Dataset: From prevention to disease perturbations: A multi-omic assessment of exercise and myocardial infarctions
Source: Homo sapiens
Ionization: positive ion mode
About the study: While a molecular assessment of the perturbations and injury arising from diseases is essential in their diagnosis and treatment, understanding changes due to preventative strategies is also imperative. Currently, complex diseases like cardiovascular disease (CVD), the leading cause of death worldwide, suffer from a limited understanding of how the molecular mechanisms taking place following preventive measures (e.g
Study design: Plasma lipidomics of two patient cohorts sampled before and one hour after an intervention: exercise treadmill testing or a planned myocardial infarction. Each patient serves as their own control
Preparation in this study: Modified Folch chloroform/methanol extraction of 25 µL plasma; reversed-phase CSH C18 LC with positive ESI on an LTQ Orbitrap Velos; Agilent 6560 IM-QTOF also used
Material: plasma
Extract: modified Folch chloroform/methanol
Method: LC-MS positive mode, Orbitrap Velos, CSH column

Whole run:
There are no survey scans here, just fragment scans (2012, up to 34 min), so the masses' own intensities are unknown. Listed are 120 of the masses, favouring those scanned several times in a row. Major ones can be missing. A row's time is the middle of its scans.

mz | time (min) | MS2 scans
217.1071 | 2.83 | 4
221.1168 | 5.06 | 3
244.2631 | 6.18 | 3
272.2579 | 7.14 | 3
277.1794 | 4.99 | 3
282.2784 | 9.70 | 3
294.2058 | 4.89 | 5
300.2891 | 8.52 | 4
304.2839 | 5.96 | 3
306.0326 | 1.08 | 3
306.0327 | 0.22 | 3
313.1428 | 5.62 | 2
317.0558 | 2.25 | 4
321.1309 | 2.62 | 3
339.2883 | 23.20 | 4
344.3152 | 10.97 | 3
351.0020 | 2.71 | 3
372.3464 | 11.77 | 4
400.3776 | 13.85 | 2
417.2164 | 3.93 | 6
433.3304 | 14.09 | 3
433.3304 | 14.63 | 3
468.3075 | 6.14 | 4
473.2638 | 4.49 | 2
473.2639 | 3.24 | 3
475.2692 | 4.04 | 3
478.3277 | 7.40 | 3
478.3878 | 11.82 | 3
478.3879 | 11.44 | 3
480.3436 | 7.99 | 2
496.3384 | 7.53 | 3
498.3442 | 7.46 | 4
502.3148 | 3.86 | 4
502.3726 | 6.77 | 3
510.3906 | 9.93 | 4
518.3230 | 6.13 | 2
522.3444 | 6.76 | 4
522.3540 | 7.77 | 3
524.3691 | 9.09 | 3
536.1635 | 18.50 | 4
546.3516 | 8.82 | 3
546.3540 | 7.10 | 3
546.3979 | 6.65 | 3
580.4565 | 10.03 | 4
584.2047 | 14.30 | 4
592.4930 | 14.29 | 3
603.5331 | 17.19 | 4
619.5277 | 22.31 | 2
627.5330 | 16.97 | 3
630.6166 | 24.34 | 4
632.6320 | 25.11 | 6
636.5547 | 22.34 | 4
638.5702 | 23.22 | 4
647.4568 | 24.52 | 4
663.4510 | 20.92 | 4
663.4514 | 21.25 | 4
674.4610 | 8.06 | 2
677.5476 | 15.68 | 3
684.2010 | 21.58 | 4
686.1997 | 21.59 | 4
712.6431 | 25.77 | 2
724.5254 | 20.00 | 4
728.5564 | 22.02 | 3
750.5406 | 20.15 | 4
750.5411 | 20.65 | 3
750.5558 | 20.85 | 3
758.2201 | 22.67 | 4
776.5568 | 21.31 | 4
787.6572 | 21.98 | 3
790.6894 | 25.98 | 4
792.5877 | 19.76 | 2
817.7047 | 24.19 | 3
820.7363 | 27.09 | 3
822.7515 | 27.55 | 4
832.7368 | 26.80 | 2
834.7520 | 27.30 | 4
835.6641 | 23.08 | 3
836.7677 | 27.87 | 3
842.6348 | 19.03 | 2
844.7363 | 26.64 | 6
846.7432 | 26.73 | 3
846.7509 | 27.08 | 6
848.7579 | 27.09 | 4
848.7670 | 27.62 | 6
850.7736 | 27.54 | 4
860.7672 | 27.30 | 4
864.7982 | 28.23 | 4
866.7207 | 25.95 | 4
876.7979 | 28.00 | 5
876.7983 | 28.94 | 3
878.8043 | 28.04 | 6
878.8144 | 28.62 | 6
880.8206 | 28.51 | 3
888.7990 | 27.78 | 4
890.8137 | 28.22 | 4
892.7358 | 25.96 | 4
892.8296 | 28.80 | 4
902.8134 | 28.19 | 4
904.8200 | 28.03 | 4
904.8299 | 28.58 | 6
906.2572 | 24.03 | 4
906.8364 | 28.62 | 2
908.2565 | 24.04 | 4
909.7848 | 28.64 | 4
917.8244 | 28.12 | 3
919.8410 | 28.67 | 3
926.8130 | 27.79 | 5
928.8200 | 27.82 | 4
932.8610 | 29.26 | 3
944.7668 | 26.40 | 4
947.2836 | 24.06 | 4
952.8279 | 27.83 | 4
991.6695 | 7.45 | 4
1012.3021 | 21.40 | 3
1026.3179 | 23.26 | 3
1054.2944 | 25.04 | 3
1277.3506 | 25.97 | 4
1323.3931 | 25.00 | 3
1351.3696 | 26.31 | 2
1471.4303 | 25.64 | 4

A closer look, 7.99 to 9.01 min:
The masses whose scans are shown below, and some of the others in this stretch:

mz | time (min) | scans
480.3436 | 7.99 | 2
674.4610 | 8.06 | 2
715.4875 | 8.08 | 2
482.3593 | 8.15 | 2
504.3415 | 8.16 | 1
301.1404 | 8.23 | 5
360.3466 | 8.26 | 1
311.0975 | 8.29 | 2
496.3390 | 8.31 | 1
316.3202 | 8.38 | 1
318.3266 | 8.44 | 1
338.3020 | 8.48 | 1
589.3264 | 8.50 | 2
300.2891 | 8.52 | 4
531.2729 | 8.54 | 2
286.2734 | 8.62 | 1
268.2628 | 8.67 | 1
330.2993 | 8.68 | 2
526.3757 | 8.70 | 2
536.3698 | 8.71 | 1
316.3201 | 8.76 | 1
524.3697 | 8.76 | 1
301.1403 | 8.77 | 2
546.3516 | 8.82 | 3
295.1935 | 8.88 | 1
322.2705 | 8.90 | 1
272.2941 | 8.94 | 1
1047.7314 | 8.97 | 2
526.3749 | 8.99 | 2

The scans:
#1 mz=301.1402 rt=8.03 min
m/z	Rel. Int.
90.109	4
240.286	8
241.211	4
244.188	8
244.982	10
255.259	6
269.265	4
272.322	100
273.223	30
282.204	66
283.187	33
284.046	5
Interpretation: Composition C16H22NaO4+; not identified further. This ion alone may not settle the call. Some main peaks are unassigned, so the spectrum may be mixed.

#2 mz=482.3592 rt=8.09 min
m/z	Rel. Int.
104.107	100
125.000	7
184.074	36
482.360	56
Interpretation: Probably LPC O-16:0, C24H52NO6P, as [M+H]+. Confidence 0.89.
Peak assignments: 482.360 = C24H53NO6P+ precursor; 184.074 = C5H15NO4P+; 125.000 = C2H6O4P+; 104.107 = C5H14NO+

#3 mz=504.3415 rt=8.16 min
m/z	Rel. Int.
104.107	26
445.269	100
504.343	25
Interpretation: Comes out with scan 2, and together they fit one molecule, C24H52NO6P, as [M+H]+ there and [M+Na]+ here. A weak lead: LPC O-16:0, C24H52NO6P, [M+Na]+. Confidence 0.63.
Peak assignments: 504.343 = C24H52NNaO6P+ precursor; 445.269 = C21H43NaO6P+; 104.107 = C5H14NO+

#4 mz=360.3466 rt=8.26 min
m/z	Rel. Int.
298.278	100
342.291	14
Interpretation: Best ion formula, uncertain: C21H46NO3+.

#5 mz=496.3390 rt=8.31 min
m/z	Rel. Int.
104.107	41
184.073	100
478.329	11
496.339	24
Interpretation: Lipid: LPC 16:0 (C24H50NO7P, [M+H]+).
Peak assignments: 496.339 = C24H51NO7P+ precursor; 478.329 = C24H49NO6P+; 184.073 = C5H15NO4P+; 104.107 = C5H14NO+

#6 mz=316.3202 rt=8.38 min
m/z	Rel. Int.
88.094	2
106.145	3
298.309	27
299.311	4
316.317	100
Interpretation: Losses from the precursor: H2O to 298.309. Candidate ion formulas, none certain: C19H42NO2+ 0.91. If right, neutral C19H41NO2, [M+H]+. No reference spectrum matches.

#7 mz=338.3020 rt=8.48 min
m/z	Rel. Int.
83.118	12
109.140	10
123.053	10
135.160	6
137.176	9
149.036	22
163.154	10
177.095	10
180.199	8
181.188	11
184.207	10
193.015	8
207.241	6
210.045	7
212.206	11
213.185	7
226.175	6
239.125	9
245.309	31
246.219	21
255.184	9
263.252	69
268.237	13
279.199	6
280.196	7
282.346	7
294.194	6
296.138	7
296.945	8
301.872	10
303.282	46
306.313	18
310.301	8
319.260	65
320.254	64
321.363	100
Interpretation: Best ion formula, uncertain: C19H41NNaO2+. This ion alone may not settle the call.

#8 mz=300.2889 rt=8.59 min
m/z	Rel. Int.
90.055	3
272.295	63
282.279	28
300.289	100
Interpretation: Likely formula C18H37NO2 ([M+H]+, ion C18H38NO2+). Confidence 0.77.
Peak assignments: 300.289 = C18H38NO2+ precursor; 282.279 = C18H36NO+; 272.295 = C17H38NO+; 90.055 = C3H8NO2+

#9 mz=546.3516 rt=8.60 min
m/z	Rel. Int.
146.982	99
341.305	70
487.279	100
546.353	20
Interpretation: Probably LPC 18:0, C26H54NO7P, as [M+Na]+. Confidence 0.74.
Peak assignments: 546.353 = C26H54NNaO7P+ precursor; 487.279 = C23H45NaO7P+; 341.305 = C21H41O3+; 146.982 = C2H5NaO4P+

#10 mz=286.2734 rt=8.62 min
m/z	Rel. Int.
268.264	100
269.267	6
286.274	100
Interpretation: Likely formula C17H35NO2 ([M+H]+, ion C17H36NO2+). Confidence 0.91.
Peak assignments: 286.274 = C17H36NO2+ precursor; 268.264 = C17H34NO+

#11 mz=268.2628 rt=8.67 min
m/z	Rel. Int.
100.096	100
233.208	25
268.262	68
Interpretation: Composition C17H34NO+; not identified further. This scan alone may not settle the call. Some main peaks are unassigned, so the spectrum may be mixed.

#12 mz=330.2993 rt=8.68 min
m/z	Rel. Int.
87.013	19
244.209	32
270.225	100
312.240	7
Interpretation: Best ion formula, uncertain: C19H40NO3+. Some main peaks are unassigned, so the spectrum may be mixed.

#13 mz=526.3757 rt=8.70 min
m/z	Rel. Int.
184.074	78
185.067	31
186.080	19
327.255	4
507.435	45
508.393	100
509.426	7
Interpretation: Best ion formula, uncertain: C26H55NO7P+. The selected precursor is its M+2 isotope peak.

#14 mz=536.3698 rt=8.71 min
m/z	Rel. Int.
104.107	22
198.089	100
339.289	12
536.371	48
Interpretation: Probably LPC 19:1 or its isomer PC O-19:1, C27H54NO7P, as [M+H]+. Confidence 0.83.
Peak assignments: 536.371 = C27H55NO7P+ precursor; 339.289 = C21H39O3+; 198.089 = C6H17NO4P+; 104.107 = C5H14NO+

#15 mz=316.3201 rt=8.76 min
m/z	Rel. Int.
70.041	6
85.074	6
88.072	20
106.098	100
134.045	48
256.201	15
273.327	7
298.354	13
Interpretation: Best ion formula, uncertain: C19H42NO2+.

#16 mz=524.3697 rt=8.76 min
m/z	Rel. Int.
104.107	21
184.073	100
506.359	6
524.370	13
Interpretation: Appears at about the same time as scan 9, and the two masses fit one molecule, C26H54NO7P, as [M+Na]+ there and [M+H]+ here. lysophosphatidylcholine; LPC 18:0; C26H54NO7P; [M+H]+.
Peak assignments: 524.370 = C26H55NO7P+ precursor; 506.359 = C26H53NO6P+; 184.073 = C5H15NO4P+; 104.107 = C5H14NO+

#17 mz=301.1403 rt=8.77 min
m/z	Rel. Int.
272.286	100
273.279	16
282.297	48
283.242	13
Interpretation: Best ion formula, uncertain: C16H22NaO4+. Some main peaks are unassigned, so the spectrum may be mixed.

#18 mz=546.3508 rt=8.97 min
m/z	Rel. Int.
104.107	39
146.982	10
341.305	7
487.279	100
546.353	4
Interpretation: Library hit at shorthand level: LPC 18:0 | C26H54NO7P | [M+Na]+. Compound class: lysophosphatidylcholine.
Peak assignments: 546.353 = C26H54NNaO7P+ precursor; 487.279 = C23H45NaO7P+; 341.305 = C21H41O3+; 146.982 = C2H5NaO4P+; 104.107 = C5H14NO+

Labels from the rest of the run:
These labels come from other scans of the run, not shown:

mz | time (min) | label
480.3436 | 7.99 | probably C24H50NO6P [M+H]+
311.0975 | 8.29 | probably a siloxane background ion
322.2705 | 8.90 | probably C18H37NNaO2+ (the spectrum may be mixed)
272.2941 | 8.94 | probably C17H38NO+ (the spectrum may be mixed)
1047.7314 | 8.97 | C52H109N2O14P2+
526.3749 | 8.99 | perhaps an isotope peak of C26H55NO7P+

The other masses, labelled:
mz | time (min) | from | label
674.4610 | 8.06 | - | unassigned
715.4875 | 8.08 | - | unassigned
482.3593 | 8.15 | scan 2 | likely LPC O-16:0, C24H52NO6P [M+H]+
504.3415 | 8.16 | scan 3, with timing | probably [M+Na]+ of the molecule that gives 482.3593 (likely LPC O-16:0)
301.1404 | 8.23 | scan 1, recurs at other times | probably C16H22NaO4+ (the spectrum may be mixed) (perhaps background, or a peak's tail)
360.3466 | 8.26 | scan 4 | tentatively C21H46NO3+
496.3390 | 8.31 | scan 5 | LPC 16:0, C24H50NO7P [M+H]+
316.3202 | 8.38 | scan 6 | unassigned
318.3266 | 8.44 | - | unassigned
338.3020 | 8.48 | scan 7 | tentatively C19H41NNaO2+
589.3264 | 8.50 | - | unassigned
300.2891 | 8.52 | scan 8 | probably C18H37NO2 [M+H]+
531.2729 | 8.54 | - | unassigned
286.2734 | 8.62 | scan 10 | probably C17H35NO2 [M+H]+
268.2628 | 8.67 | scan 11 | probably C17H34NO+ (the spectrum may be mixed)
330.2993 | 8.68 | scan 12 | tentatively C19H40NO3+ (the spectrum may be mixed)
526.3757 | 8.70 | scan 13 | perhaps an isotope peak of C26H55NO7P+
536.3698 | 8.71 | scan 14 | likely LPC 19:1 or its isomer PC O-19:1, C27H54NO7P [M+H]+
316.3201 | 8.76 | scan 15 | tentatively C19H42NO2+
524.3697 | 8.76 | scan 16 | LPC 18:0, C26H54NO7P [M+H]+
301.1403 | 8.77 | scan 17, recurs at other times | tentatively C16H22NaO4+ (the spectrum may be mixed) (perhaps background, or a peak's tail)
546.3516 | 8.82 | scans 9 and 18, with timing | probably [M+Na]+ of the molecule that gives 524.3697 (LPC 18:0)
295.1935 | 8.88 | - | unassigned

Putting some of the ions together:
- At 8.15 min, 2 masses probably come from one molecule, likely LPC O-16:0 (C24H52NO6P): 482.3593 [M+H]+ and 504.3415 [M+Na]+.
- At 8.76 min, 2 masses probably come from one molecule, LPC 18:0 (C26H54NO7P): 524.3697 [M+H]+ and 546.3516 [M+Na]+.